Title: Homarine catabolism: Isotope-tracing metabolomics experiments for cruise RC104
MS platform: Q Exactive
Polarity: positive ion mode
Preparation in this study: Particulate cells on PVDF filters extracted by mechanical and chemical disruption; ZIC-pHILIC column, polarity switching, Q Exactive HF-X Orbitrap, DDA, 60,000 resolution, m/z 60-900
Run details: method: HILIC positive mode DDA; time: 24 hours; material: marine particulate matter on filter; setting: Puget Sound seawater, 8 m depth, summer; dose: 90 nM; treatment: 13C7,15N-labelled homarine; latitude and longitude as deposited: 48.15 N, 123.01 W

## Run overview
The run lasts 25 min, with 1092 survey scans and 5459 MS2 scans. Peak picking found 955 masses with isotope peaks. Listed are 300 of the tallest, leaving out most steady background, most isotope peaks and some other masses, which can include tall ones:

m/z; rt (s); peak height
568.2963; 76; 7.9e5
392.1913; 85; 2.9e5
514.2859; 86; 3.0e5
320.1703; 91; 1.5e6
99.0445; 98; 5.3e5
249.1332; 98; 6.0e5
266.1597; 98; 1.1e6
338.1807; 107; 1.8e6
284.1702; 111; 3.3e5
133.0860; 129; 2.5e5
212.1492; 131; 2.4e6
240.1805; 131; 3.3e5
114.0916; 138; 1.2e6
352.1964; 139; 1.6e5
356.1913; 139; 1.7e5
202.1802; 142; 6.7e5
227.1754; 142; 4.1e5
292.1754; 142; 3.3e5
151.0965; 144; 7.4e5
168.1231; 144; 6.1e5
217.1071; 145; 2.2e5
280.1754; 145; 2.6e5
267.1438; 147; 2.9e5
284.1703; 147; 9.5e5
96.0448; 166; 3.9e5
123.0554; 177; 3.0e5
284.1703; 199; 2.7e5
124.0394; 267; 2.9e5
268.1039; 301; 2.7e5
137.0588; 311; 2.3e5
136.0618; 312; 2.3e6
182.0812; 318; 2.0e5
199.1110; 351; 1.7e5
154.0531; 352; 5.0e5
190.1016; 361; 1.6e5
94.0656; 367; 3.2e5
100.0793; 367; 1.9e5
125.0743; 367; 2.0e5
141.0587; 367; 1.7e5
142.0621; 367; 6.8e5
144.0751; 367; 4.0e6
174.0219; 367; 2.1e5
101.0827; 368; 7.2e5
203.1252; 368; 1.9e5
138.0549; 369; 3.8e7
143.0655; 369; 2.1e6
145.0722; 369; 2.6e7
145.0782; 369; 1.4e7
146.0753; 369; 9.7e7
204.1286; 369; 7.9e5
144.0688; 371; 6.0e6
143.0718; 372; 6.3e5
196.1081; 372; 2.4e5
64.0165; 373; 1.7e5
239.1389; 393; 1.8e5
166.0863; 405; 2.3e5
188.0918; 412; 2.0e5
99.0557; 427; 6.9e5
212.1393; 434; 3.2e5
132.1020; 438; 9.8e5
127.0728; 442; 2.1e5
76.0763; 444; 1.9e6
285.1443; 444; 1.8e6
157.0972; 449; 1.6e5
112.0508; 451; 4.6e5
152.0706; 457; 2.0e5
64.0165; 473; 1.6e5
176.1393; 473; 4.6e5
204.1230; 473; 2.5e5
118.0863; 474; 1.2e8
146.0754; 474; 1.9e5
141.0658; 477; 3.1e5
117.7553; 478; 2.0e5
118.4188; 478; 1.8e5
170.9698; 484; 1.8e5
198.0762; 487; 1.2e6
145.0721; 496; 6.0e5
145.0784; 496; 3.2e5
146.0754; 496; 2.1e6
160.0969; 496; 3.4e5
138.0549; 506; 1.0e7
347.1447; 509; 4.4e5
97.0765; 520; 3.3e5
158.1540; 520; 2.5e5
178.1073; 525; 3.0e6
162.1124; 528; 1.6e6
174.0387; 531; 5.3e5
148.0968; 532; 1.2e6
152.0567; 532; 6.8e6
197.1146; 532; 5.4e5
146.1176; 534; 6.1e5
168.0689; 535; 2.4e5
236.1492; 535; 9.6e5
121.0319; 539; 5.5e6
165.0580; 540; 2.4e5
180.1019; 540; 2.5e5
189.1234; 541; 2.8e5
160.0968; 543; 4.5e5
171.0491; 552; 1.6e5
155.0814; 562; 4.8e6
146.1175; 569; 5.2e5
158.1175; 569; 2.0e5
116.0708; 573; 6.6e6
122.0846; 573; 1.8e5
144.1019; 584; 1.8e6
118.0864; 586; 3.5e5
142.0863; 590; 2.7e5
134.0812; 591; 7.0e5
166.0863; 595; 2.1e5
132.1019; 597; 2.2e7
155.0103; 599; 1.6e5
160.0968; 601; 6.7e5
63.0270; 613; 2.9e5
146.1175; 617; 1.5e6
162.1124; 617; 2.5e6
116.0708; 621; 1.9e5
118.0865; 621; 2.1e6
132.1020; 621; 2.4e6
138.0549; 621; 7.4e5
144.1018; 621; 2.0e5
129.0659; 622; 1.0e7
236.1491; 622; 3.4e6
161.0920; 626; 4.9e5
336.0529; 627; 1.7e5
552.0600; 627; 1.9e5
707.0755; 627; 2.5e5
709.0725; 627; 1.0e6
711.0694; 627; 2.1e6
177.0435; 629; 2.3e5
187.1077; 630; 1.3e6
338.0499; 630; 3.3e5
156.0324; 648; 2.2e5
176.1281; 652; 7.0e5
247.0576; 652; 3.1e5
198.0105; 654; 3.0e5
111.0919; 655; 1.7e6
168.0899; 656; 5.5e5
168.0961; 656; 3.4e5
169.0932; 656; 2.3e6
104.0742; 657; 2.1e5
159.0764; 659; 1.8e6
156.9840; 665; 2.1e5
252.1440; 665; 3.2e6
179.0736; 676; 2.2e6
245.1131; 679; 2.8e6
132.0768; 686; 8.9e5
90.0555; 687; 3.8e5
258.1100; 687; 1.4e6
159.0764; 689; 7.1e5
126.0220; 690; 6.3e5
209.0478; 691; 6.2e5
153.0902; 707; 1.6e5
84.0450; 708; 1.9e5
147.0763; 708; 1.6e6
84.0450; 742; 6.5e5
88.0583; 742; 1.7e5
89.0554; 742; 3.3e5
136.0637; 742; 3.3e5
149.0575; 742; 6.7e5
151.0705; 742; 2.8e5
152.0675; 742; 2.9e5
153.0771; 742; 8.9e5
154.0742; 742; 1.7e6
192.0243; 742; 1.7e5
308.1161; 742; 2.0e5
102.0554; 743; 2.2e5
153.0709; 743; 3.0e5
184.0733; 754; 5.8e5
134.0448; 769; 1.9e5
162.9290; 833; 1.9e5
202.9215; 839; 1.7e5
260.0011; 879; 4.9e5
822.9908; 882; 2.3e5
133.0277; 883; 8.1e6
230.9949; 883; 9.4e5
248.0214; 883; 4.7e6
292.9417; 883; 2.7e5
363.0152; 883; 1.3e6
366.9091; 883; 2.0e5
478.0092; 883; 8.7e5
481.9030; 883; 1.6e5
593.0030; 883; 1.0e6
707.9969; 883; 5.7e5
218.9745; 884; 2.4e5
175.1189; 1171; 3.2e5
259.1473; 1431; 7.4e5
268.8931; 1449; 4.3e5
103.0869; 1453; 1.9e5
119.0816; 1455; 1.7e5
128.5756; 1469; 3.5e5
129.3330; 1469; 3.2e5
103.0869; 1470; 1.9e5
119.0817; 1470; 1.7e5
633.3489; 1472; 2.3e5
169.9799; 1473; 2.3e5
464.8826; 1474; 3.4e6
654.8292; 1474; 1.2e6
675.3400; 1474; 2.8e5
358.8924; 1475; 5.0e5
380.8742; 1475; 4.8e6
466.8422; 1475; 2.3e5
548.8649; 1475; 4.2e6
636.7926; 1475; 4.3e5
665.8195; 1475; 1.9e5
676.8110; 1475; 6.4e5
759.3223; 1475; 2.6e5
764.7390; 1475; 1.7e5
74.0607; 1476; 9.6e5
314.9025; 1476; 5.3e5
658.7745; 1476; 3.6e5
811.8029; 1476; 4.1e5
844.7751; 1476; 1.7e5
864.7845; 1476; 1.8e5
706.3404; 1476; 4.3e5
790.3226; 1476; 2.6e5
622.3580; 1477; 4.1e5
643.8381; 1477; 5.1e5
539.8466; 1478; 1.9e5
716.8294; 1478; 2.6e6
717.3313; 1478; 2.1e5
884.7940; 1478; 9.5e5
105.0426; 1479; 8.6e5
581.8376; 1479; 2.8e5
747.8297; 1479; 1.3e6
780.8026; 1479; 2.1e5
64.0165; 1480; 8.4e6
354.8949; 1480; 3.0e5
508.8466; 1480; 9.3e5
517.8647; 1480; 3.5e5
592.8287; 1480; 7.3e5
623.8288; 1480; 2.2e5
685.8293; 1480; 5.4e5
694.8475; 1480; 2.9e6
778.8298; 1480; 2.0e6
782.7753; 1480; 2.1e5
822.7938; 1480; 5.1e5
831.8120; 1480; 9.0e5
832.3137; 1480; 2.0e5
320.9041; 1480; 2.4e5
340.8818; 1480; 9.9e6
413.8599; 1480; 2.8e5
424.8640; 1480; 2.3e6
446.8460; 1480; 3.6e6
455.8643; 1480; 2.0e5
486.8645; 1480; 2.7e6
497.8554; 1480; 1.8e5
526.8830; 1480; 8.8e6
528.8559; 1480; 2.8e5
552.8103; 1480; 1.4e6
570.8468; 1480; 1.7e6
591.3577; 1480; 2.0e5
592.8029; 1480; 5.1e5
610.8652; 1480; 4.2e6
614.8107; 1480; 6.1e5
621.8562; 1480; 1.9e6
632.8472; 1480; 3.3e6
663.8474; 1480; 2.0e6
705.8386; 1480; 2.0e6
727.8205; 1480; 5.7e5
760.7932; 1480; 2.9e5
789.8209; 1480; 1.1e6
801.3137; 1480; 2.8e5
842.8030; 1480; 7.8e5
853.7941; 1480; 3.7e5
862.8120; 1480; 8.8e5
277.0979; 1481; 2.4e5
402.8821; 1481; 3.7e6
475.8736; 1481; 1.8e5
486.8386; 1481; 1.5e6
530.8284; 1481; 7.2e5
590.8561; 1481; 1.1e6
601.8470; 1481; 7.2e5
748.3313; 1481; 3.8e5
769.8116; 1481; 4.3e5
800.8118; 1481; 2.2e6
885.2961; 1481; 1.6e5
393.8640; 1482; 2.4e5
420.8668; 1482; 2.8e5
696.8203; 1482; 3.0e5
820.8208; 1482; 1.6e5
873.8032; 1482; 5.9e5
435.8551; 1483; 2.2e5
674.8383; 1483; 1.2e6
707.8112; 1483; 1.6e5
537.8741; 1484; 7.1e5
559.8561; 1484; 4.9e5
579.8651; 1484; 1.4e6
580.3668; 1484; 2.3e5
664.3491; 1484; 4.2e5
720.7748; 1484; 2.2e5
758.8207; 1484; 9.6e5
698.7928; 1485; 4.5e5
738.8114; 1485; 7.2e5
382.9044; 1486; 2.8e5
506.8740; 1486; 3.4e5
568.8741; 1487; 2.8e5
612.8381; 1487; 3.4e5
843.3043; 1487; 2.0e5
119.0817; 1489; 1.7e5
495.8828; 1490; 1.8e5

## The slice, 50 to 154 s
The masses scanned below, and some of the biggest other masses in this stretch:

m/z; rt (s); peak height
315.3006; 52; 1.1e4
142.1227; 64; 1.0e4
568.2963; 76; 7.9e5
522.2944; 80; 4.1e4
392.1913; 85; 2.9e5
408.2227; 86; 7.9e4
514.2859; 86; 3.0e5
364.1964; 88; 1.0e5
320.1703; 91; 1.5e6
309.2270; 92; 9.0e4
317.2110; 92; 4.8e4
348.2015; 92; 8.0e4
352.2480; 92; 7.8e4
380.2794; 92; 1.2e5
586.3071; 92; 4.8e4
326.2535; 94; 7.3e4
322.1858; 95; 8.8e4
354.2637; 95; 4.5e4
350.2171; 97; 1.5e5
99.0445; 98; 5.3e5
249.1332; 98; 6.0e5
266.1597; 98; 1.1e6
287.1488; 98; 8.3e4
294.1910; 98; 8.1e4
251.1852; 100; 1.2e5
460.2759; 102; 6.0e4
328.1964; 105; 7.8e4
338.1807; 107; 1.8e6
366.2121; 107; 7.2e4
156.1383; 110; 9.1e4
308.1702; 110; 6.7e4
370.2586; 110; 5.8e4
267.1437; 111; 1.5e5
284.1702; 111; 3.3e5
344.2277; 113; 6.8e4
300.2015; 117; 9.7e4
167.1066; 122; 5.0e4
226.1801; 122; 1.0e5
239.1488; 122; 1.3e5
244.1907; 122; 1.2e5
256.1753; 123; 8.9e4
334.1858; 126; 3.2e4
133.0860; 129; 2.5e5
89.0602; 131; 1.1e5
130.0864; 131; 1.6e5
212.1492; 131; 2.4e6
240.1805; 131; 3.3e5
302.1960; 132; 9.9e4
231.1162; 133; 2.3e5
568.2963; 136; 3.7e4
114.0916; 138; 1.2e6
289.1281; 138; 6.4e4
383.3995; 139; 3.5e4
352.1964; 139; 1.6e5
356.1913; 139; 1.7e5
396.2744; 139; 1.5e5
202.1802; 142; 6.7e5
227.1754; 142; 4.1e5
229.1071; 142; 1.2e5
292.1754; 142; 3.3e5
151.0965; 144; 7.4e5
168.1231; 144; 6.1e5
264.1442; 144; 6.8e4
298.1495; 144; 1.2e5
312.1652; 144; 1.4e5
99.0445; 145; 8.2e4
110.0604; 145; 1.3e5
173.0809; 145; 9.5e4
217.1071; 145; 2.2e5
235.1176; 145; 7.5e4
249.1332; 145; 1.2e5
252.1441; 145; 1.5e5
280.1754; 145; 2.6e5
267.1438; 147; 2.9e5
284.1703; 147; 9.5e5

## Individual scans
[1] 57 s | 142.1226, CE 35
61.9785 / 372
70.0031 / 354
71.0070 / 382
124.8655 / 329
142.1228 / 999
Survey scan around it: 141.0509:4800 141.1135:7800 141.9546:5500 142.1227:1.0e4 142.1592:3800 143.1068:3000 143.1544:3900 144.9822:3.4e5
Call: Composition C8H16NO+; not identified further. The spectrum may be mixed.

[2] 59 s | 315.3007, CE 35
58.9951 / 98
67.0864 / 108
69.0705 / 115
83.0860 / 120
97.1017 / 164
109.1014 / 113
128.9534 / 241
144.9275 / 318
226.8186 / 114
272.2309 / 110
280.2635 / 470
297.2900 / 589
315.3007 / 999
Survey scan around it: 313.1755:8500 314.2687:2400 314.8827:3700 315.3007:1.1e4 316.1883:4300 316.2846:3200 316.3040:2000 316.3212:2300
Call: Composition C18H39N2O2+; not identified further.
Annotated peaks:
69.0705 C5H9+
83.0860 C6H11+
97.1017 C7H13+
109.1014 C8H13+
280.2635 C18H34NO+ (H2O + NH3 lost)
297.2900 C18H37N2O+ (H2O lost)
315.3007 C18H39N2O2+ (precursor)

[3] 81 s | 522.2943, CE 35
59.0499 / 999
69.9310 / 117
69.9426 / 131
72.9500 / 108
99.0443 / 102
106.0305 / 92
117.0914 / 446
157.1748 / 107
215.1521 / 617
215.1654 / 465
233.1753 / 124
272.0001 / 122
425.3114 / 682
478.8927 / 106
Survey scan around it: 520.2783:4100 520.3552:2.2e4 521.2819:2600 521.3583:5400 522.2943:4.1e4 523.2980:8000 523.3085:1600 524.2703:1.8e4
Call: Fragments with one fitting formula: 117.0914 C6H13O2+, 99.0443 C5H7O2+. No formula scored well. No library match.

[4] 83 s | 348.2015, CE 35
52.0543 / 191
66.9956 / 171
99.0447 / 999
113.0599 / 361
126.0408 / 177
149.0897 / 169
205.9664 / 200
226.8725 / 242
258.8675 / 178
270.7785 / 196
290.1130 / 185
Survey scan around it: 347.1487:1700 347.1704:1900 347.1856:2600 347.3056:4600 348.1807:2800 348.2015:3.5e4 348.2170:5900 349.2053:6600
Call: Fragments with one fitting formula: 113.0599 C6H9O2+, 99.0447 C5H7O2+. Candidate ion formulas, none certain: C16H30NO7+, score 0.28. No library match.

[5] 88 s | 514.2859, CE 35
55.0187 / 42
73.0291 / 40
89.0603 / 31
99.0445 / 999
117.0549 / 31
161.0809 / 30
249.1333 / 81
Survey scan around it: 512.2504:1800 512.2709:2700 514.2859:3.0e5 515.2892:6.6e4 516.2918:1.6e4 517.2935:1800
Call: C22H44NO12+; most likely C22H40O12 as [M+NH4]+. No structure assigned.
Chance of each structure for C22H40O12 [M+NH4]+:
C=CC(=O)OCCOCCOCCOCCOCCOCCOCCOCCOCCC(=O)O, p=0.06
O=C1CCOCCOCCOCCOCCOC(=O)CCOCCOCCOCCOCCO1 (in silico), p=0.05
something else, p=0.89
Annotated peaks:
55.0187 C3H3O+
73.0291 C3H5O2+
99.0445 C5H7O2+
249.1333 C11H21O6+

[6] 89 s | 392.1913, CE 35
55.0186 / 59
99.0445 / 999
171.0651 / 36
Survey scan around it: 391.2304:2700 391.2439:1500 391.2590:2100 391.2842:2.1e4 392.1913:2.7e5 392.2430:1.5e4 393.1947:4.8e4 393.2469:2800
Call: C17H30NO9+; most likely C17H26O9 as [M+NH4]+. No structure assigned. Class: Carboxylic acids and derivatives.
Chance of each structure for C17H26O9 [M+NH4]+:
C=CC(=O)OCCOCCOCCOCCOC(=O)CCOC(=O)C=C (in silico), p=0.17
something else, p=0.83
Annotated peaks:
55.0186 C3H3O+
99.0445 C5H7O2+

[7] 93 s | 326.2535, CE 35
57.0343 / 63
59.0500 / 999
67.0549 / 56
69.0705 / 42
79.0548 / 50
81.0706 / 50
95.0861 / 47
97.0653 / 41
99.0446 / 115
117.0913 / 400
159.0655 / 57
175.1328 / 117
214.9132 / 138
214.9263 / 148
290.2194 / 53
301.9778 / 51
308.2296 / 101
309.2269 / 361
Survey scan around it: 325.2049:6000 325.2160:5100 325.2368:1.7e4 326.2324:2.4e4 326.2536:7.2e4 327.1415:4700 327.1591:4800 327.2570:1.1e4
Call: [M+NH4]+ of C15H32O6; best candidate, uncertain: PPG (5), CC(O)COC(C)COC(C)COC(C)COC(C)CO. Class: Organooxygen compounds.
Chance of each structure for C15H32O6 [M+NH4]+:
PPG (5), CC(O)COC(C)COC(C)COC(C)COC(C)CO, p=0.67
OCCCOCCCOCCCOCCCOCCCO, p=0.09
CC(O)COCC(C)OC(C)COCC(C)OC(C)CO, p=0.03
something else, p=0.21
Annotated peaks:
57.0343 C3H5O+
59.0500 C3H7O+
67.0549 C5H7+
69.0705 C5H9+
79.0548 C6H7+
81.0706 C6H9+
95.0861 C7H11+
97.0653 C6H9O+
99.0446 C5H7O2+
117.0913 C6H13O2+
159.0655 C7H11O4+
175.1328 C9H19O3+

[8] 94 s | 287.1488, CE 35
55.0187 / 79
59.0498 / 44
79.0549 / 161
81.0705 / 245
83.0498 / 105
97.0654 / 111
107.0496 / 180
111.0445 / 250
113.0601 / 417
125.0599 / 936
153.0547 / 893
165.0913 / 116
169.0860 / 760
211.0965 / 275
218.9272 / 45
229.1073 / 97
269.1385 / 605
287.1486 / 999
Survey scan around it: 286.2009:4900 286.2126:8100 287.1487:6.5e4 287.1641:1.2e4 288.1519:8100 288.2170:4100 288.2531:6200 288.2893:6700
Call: Composition C14H23O6+; not identified further.
Annotated peaks:
55.0187 C3H3O+
59.0498 C3H7O+
79.0549 C6H7+
81.0705 C6H9+
83.0498 C5H7O+
97.0654 C6H9O+
107.0496 C7H7O+
111.0445 C6H7O2+
113.0601 C6H9O2+
125.0599 C7H9O2+
153.0547 C8H9O3+
165.0913 C10H13O2+
169.0860 C9H13O3+
211.0965 C11H15O4+ (C3H8O2 lost)
229.1073 C11H17O5+ (C3H6O lost)
269.1385 C14H21O5+ (H2O lost)
287.1486 C14H23O6+ (precursor)

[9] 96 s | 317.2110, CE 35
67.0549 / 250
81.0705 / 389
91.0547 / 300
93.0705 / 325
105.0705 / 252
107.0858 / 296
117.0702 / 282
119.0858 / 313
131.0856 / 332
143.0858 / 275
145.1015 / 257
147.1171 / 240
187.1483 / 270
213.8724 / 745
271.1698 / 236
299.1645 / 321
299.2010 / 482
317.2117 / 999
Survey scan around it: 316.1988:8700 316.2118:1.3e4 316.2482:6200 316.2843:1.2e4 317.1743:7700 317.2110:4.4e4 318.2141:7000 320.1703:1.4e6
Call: Composition C20H29O3+; not identified further.
Annotated peaks:
67.0549 C5H7+
81.0705 C6H9+
91.0547 C7H7+
93.0705 C7H9+
105.0705 C8H9+
107.0858 C8H11+
117.0702 C9H9+
119.0858 C9H11+
131.0856 C10H11+
143.0858 C11H11+
145.1015 C11H13+
147.1171 C11H15+
187.1483 C14H19+
271.1698 C18H23O2+ (C2H6O lost)
299.2010 C20H27O2+ (H2O lost)
317.2117 C20H29O3+ (precursor)

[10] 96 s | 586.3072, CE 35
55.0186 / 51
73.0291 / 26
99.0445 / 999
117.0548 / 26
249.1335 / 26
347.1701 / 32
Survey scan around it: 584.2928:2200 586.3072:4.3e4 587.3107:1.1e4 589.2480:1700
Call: Ion formula probably C25H48NO14+. Another ion of the same compound would help confirm this.
Annotated peaks:
55.0186 C3H3O+
99.0445 C5H7O2+

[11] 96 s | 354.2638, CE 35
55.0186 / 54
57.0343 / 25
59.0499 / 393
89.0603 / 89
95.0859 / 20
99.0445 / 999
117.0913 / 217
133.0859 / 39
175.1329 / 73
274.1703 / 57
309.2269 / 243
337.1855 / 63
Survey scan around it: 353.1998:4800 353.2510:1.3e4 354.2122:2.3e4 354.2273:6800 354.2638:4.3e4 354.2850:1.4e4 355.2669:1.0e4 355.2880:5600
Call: Composition C20H36NO4+; not identified further.
Annotated peaks:
55.0186 C3H3O+
59.0499 C3H7O+
99.0445 C5H7O2+
117.0913 C6H13O2+
175.1329 C9H19O3+

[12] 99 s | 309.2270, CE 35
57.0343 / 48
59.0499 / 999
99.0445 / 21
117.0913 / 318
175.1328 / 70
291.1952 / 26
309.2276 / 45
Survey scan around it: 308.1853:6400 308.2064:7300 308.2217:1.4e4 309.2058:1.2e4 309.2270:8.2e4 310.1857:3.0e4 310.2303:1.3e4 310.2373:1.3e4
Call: Appears at about the same time as scan 7, and together they fit one molecule, C15H32O6, as [M+NH4]+ there and [M+H]+ here. So this ion is probably C15H33O6+.
Annotated peaks:
57.0343 C3H5O+
59.0499 C3H7O+
117.0913 C6H13O2+
175.1328 C9H19O3+
309.2276 C15H33O6+ (precursor)

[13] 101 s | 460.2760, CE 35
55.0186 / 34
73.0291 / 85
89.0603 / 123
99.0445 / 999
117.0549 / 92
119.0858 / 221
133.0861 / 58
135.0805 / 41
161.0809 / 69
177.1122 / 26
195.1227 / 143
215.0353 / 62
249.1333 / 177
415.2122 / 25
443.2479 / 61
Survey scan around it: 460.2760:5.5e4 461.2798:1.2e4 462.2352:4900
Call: C19H42NO11+; most likely C19H38O11 as [M+NH4]+. No structure assigned.
Chance of each structure for C19H38O11 [M+NH4]+:
O=C(O)CCOCCOCCOCCOCCOCCOCCOCCOCCO, p=0.20
O=C(CCOCCOCCOCCOCCO)OCCOCCOCCOCCO (in silico), p=0.15
something else, p=0.65
Annotated peaks:
73.0291 C3H5O2+
89.0603 C4H9O2+
99.0445 C5H7O2+
117.0549 C5H9O3+
119.0858 C9H11+
133.0861 C6H13O3+
135.0805 C9H11O+
161.0809 C7H13O4+
195.1227 C8H19O5+
249.1333 C11H21O6+

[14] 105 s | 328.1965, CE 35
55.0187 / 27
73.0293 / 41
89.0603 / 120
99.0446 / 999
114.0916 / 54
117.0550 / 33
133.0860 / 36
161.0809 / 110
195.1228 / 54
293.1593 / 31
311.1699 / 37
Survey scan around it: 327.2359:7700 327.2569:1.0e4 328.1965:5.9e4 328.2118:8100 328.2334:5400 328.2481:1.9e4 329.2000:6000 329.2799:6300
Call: Composition C13H30NO8+; not identified further.
Annotated peaks:
73.0293 C3H5O2+
89.0603 C4H9O2+
99.0446 C5H7O2+
161.0809 C7H13O4+
195.1228 C8H19O5+

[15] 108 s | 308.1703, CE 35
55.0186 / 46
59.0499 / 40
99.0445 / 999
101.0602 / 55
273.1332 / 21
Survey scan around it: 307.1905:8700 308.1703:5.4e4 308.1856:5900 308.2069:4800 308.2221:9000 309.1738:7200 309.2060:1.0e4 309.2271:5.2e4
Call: C13H26NO7+; most likely C13H22O7 as [M+NH4]+. No structure assigned. Class: Carboxylic acids and derivatives.
Annotated peaks:
55.0186 C3H3O+
59.0499 C3H7O+
99.0445 C5H7O2+
101.0602 C5H9O2+

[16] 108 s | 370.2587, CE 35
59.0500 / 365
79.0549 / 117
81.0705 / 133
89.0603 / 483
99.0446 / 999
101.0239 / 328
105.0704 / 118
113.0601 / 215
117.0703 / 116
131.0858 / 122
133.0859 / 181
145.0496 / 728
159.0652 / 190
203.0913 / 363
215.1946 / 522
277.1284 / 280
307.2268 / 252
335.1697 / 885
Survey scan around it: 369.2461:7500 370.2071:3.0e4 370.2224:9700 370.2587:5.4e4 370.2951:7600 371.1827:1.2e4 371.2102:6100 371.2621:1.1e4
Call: C20H36NO5+; most likely C20H32O5 as [M+NH4]+. No structure assigned.
Chance of each structure for C20H32O5 [M+NH4]+:
Prostaglandin E2, CCCCCC(O)C=CC1C(O)CC(=O)C1CC=CCCCC(=O)O, p=0.23
PGI2, CCCCCC(O)C=CC1C(O)CC2OC(=CCCCC(=O)O)CC21, p=0.18
Prostaglandin H2, CCCCCC(O)C=CC1C2CC(OO2)C1CC=CCCCC(=O)O, p=0.07
something else, p=0.52
Annotated peaks:
59.0500 C3H7O+
79.0549 C6H7+
81.0705 C6H9+
99.0446 C5H7O2+
101.0239 C4H5O3+
105.0704 C8H9+
113.0601 C6H9O2+
117.0703 C9H9+
131.0858 C10H11+
145.0496 C6H9O4+
159.0652 C7H11O4+
203.0913 C9H15O5+
307.2268 C19H31O3+ (CH5NO2 lost)

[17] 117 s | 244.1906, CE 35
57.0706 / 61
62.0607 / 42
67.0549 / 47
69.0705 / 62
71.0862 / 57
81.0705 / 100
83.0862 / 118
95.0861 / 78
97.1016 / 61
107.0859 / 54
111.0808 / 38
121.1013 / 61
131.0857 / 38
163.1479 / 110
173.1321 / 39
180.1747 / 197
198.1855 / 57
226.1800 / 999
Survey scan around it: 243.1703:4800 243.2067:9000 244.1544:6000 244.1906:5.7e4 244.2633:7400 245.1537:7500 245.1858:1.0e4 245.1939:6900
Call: C13H26NO3+; most likely C13H25NO3 as [M+H]+. No structure assigned.
Chance of each structure for C13H25NO3 [M+H]+:
13-amino-13-oxotridecanoic acid, NC(=O)CCCCCCCCCCCC(=O)O (in silico), p=0.21
something else, p=0.79
Annotated peaks:
57.0706 C4H9+
62.0607 C2H8NO+
67.0549 C5H7+
69.0705 C5H9+
71.0862 C5H11+
81.0705 C6H9+
83.0862 C6H11+
95.0861 C7H11+
97.1016 C7H13+
107.0859 C8H11+
121.1013 C9H13+
163.1479 C12H19+
180.1747 C12H22N+ (CH2O2 + H2O lost)
198.1855 C12H24NO+ (CH2O2 lost)
226.1800 C13H24NO2+ (H2O lost)

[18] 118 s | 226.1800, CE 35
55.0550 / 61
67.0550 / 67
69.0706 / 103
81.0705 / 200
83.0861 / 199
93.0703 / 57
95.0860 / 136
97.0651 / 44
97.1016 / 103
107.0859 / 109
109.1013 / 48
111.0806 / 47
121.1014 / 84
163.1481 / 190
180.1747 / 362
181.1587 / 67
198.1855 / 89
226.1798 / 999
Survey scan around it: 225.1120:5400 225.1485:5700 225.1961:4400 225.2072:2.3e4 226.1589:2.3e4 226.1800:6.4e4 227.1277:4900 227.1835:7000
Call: Appears at about the same time as scan 17, and the two masses fit one molecule, C13H25NO3, as [M+H]+ there and [M+H-H2O]+ here. The ion is then C13H24NO2+.
Annotated peaks:
55.0550 C4H7+
67.0550 C5H7+
69.0706 C5H9+
81.0705 C6H9+
83.0861 C6H11+
93.0703 C7H9+
95.0860 C7H11+
97.0651 C6H9O+
97.1016 C7H13+
107.0859 C8H11+
109.1013 C8H13+
111.0806 C7H11O+
121.1014 C9H13+
163.1481 C12H19+ (CH5NO2 lost)
180.1747 C12H22N+ (CH2O2 lost)
181.1587 C12H21O+ (CH3NO lost)
198.1855 C12H24NO+ (CO lost)
226.1798 C13H24NO2+ (precursor)

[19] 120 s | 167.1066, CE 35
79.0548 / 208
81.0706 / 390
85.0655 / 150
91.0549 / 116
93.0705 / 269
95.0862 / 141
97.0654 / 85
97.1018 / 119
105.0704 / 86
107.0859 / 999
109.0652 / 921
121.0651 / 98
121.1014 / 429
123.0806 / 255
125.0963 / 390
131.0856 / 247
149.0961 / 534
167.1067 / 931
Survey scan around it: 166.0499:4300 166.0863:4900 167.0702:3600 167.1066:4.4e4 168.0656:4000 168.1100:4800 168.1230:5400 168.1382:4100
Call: Composition C10H15O2+; not identified further.
Annotated peaks:
79.0548 C6H7+ (C4H8O2 lost)
81.0706 C6H9+ (C4H6O2 lost)
85.0655 C5H9O+ (C5H6O lost)
91.0549 C7H7+ (C3H8O2 lost)
93.0705 C7H9+ (C3H6O2 lost)
95.0862 C7H11+ (C3H4O2 lost)
97.0654 C6H9O+ (C4H6O lost)
97.1018 C7H13+ (C3H2O2 lost)
105.0704 C8H9+ (C2H6O2 lost)
107.0859 C8H11+ (C2H4O2 lost)
109.0652 C7H9O+ (C3H6O lost)
121.0651 C8H9O+ (C2H6O lost)
121.1014 C9H13+ (CH2O2 lost)
123.0806 C8H11O+ (C2H4O lost)
125.0963 C8H13O+ (C2H2O lost)
131.0856 C10H11+ (2 H2O lost)
149.0961 C10H13O+ (H2O lost)
167.1067 C10H15O2+ (precursor)

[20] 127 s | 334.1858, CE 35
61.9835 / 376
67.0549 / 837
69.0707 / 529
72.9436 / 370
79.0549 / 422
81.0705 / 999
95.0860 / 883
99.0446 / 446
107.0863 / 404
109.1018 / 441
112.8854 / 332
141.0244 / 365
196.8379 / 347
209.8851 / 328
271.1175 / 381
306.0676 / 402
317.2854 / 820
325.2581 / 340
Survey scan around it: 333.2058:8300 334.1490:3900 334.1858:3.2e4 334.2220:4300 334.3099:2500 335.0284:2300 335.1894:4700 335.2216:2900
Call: Ion formula probably C15H28NO7+. The call may need more than this one scan.
Annotated peaks:
67.0549 C5H7+
69.0707 C5H9+
79.0549 C6H7+
81.0705 C6H9+
95.0860 C7H11+
99.0446 C5H7O2+
107.0863 C8H11+
109.1018 C8H13+
271.1175 C13H19O6+

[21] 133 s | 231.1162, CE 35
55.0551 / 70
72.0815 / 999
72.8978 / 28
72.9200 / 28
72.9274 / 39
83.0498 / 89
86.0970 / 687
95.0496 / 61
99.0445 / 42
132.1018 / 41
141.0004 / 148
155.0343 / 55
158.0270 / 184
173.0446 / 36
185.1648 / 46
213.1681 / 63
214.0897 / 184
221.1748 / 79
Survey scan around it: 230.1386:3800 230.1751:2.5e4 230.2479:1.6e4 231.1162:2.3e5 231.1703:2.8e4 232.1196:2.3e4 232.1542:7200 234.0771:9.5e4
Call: Composition C10H19N2O2S+; not identified further.
Annotated peaks:
55.0551 C4H7+
72.0815 C4H10N+
83.0498 C5H7O+
86.0970 C5H12N+
95.0496 C6H7O+
99.0445 C5H7O2+
132.1018 C6H14NO2+ (C4H5NS lost)
158.0270 C6H8NO2S+ (C4H11N lost)
214.0897 C10H16NO2S+ (NH3 lost)

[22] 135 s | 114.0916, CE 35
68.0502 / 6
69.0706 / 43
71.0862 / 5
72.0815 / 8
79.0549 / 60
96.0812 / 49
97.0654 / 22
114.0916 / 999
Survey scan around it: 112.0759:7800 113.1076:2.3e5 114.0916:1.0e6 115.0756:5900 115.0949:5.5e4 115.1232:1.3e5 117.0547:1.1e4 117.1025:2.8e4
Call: Neutral formula C6H11NO ([M+H]+); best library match Caprolactam, SMILES C1(=O)CCCCCN1. Ambiguous: Cyclohexanone oxime (ON=C1CCCCC1) fits too.
Annotated peaks:
68.0502 C4H6N+ (C2H6O lost)
69.0706 C5H9+ (CH3NO lost)
71.0862 C5H11+ (HNCO lost)
72.0815 C4H10N+ (C2H2O lost)
79.0549 C6H7+ (H2O + NH3 lost)
96.0812 C6H10N+ (H2O lost)
97.0654 C6H9O+ (NH3 lost)
114.0916 C6H12NO+ (precursor)

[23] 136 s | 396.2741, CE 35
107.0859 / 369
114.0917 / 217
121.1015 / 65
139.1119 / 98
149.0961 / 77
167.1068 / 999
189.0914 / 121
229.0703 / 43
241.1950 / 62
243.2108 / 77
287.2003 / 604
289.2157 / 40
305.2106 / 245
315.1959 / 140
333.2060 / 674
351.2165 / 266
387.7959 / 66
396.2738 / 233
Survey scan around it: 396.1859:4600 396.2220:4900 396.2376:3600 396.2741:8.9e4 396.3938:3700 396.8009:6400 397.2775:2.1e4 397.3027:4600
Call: Composition C22H38NO5+; not identified further.
Annotated peaks:
107.0859 C8H11+
121.1015 C9H13+
139.1119 C9H15O+
149.0961 C10H13O+
167.1068 C10H15O2+
189.0914 C12H13O2+
243.2108 C18H27+
315.1959 C20H27O3+
333.2060 C20H29O4+
396.2738 C22H38NO5+ (precursor)

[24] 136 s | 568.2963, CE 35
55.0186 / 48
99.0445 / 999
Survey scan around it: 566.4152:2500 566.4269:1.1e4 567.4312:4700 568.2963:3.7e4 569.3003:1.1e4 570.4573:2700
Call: C25H46NO13+; most likely C25H42O13 as [M+NH4]+. No structure assigned.
Annotated peaks:
55.0186 C3H3O+
99.0445 C5H7O2+

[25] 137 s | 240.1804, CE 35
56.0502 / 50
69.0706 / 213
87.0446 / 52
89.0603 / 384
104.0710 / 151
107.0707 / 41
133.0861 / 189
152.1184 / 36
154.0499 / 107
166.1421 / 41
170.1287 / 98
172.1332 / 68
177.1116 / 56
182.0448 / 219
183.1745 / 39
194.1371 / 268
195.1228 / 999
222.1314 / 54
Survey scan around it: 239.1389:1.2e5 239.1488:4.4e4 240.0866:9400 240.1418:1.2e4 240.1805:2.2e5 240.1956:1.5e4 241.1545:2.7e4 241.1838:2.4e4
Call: Likely 3,6,9,12-Tetraoxatetradecan-1-ol, CCOCCOCCOCCOCCO (C10H22O5, [M+NH4]+). This scan alone may not settle the call.
Chance of each structure for C10H22O5 [M+NH4]+:
3,6,9,12-Tetraoxatetradecan-1-ol, CCOCCOCCOCCOCCO, p=0.72
something else, p=0.28
Annotated peaks:
69.0706 C5H9+
87.0446 C4H7O2+
89.0603 C4H9O2+
107.0707 C4H11O3+ (*OCCOCCO)
172.1332 C9H18NO2+
195.1228 C8H19O5+ (C2H7N lost)

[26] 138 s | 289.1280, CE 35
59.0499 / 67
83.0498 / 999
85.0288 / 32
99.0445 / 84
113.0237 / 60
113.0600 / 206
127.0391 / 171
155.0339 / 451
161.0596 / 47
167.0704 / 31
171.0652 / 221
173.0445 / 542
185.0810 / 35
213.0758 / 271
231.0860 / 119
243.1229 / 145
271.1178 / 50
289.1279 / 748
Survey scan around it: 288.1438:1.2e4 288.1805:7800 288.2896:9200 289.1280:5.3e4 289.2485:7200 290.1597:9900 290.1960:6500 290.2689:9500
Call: Composition C13H21O7+; not identified further.
Annotated peaks:
59.0499 C3H7O+
83.0498 C5H7O+
99.0445 C5H7O2+
113.0237 C5H5O3+
113.0600 C6H9O2+
127.0391 C6H7O3+
155.0339 C7H7O4+
161.0596 C10H9O2+
171.0652 C8H11O4+
173.0445 C7H9O5+
213.0758 C10H13O5+ (C3H8O2 lost)
243.1229 C12H19O5+ (CH2O2 lost)
271.1178 C13H19O6+ (H2O lost)
289.1279 C13H21O7+ (precursor)

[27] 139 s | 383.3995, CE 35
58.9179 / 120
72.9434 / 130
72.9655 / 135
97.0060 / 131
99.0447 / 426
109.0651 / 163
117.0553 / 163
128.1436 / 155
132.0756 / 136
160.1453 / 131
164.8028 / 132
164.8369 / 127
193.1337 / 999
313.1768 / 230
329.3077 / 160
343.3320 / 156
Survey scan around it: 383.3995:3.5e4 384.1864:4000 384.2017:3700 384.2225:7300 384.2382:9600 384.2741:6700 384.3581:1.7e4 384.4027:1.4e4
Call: Fragments with one fitting formula: 160.1453 C7H18N3O+, 128.1436 C8H18N+, 117.0553 C5H9O3+, 109.0651 C7H9O+, 99.0447 C5H7O2+. No formula scored well. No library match.

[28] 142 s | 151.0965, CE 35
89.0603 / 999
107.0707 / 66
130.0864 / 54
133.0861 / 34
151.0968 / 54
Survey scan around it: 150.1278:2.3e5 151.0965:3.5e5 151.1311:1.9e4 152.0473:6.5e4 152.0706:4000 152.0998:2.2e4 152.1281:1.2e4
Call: Composition C6H15O4+; not identified further.
Annotated peaks:
89.0603 C4H9O2+ (C2H6O2 lost)
107.0707 C4H11O3+ (C2H4O lost)
151.0968 C6H15O4+ (precursor)

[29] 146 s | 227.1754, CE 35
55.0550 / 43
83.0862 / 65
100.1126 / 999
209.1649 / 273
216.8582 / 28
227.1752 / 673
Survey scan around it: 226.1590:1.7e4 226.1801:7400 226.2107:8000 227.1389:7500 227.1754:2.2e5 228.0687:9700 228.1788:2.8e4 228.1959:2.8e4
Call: Composition C12H23N2O2+; not identified further.
Annotated peaks:
55.0550 C4H7+
83.0862 C6H11+
100.1126 C6H14N+
209.1649 C12H21N2O+ (H2O lost)
227.1752 C12H23N2O2+ (precursor)

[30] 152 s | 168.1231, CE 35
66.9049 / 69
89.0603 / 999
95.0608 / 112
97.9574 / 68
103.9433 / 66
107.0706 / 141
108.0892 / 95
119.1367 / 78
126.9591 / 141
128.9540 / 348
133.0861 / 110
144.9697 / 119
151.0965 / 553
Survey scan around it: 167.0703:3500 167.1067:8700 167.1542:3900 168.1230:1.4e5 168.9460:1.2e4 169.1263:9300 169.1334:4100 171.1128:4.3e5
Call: Likely Triethylene glycol, OCCOCCOCCO (C6H14O4, [M+NH4]+). Class: Organooxygen compounds.
Chance of each structure for C6H14O4 [M+NH4]+:
Triethylene glycol, OCCOCCOCCO, p=0.71
something else, p=0.29
Annotated peaks:
89.0603 C4H9O2+ (*CCOCCO)
107.0706 C4H11O3+ (*OCCOCCO)
133.0861 C6H13O3+ (H2O + NH3 lost)
151.0965 C6H15O4+ (NH3 lost)

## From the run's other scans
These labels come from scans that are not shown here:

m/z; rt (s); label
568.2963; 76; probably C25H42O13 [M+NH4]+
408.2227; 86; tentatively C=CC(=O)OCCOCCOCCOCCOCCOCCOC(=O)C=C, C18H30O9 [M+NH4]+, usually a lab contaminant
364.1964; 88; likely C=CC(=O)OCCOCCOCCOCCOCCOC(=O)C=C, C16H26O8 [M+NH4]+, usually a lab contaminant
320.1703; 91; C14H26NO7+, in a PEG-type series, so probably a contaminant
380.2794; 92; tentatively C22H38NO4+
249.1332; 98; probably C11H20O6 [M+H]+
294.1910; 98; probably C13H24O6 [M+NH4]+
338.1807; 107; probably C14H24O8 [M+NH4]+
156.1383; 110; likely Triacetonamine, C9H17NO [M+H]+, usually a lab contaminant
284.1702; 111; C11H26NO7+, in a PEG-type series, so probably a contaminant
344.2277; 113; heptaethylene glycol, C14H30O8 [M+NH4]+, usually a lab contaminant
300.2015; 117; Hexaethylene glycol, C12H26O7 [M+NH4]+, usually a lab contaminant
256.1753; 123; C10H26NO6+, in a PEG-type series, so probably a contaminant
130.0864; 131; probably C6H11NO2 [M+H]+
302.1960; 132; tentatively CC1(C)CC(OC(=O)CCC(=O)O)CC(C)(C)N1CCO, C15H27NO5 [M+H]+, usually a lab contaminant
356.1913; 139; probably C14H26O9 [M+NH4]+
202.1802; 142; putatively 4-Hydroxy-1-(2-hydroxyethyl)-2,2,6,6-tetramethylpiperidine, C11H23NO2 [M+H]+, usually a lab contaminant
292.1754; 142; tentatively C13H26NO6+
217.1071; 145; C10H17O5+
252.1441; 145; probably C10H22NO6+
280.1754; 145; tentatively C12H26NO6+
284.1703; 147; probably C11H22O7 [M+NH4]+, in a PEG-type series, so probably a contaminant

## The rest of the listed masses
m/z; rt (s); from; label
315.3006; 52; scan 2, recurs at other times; C18H39N2O2+ (perhaps background, or a peak's tail)
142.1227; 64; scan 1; probably C8H16NO+ (the spectrum may be mixed)
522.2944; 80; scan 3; unlabelled
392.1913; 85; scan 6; probably C17H26O9 [M+NH4]+
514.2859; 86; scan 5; probably C22H40O12 [M+NH4]+
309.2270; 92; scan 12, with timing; probably [M+H]+ of the molecule that gives 326.2535 (tentatively PPG (5)), usually a lab contaminant
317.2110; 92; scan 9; C20H29O3+
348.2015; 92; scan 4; unlabelled
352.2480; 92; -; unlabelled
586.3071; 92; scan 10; tentatively C25H48NO14+
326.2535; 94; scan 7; tentatively PPG (5), C15H32O6 [M+NH4]+, usually a lab contaminant
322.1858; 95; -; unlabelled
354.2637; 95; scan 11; C20H36NO4+
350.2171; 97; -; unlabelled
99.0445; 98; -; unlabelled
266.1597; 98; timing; probably [M+NH4]+ of the molecule that gives 249.1332 (C11H20O6)
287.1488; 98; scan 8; C14H23O6+
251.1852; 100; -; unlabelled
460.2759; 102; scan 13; probably C19H38O11 [M+NH4]+, in a PEG-type series, so probably a contaminant
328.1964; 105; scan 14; C13H30NO8+, in a PEG-type series, so probably a contaminant
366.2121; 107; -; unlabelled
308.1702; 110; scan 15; probably C13H22O7 [M+NH4]+
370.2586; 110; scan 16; probably C20H32O5 [M+NH4]+
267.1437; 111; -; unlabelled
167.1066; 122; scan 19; C10H15O2+
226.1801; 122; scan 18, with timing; probably [M+H-H2O]+ of the molecule that gives 244.1907 (C13H25NO3)
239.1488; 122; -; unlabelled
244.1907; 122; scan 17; probably C13H25NO3 [M+H]+
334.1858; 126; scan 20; tentatively C15H28NO7+
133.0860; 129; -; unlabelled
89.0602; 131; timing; probably an in-source fragment of the molecule that gives 240.1805 (likely 3,6,9,12-Tetraoxatetradecan-1-ol), usually a lab contaminant
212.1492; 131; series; likely a PEG-type polymer or detergent, one of a series with steps of C2H4O
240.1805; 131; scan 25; likely 3,6,9,12-Tetraoxatetradecan-1-ol, C10H22O5 [M+NH4]+, usually a lab contaminant
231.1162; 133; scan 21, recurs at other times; C10H19N2O2S+ (perhaps background, or a peak's tail)
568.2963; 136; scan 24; probably C25H42O13 [M+NH4]+
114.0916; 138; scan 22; putatively Caprolactam or an isomer, C6H11NO [M+H]+, usually a lab contaminant
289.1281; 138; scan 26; C13H21O7+
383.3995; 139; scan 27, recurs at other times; unlabelled (perhaps background, or a peak's tail)
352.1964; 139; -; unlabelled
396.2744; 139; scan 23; C22H38NO5+
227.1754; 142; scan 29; C12H23N2O2+
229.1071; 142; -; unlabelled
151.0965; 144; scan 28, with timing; probably [M+H]+ of the molecule that gives 168.1231 (likely Triethylene glycol), usually a lab contaminant
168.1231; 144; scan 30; likely Triethylene glycol, C6H14O4 [M+NH4]+, usually a lab contaminant
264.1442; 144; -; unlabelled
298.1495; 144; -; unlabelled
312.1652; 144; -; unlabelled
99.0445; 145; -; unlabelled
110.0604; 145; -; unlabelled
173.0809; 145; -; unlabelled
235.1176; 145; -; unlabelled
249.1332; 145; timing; probably [M+H-H2O]+ of the molecule that gives 284.1703 (C11H22O7), in a PEG-type series, so probably a contaminant
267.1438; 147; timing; probably [M+H]+ of the molecule that gives 284.1703 (C11H22O7), in a PEG-type series, so probably a contaminant

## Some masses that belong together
- At 94 s, 2 masses probably come from one molecule, tentatively PPG (5) (C15H32O6), usually a lab contaminant: 326.2535 [M+NH4]+ and 309.2270 [M+H]+.
- At 98 s, 2 masses probably come from one molecule, C11H20O6: 249.1332 [M+H]+ and 266.1597 [M+NH4]+.
- At 122 s, 2 masses probably come from one molecule, C13H25NO3: 244.1907 [M+H]+ and 226.1801 [M+H-H2O]+.
- At 131 s, 2 masses probably come from one molecule, likely 3,6,9,12-Tetraoxatetradecan-1-ol (C10H22O5), usually a lab contaminant: 240.1805 [M+NH4]+ and 89.0602 fragment.
- At 144 s, 2 masses probably come from one molecule, likely Triethylene glycol (C6H14O4), usually a lab contaminant: 168.1231 [M+NH4]+ and 151.0965 [M+H]+.
- At 147 s, 3 masses probably come from one molecule, C11H22O7, in a PEG-type series, so probably a contaminant: 284.1703 [M+NH4]+, 267.1438 [M+H]+ and 249.1332 [M+H-H2O]+.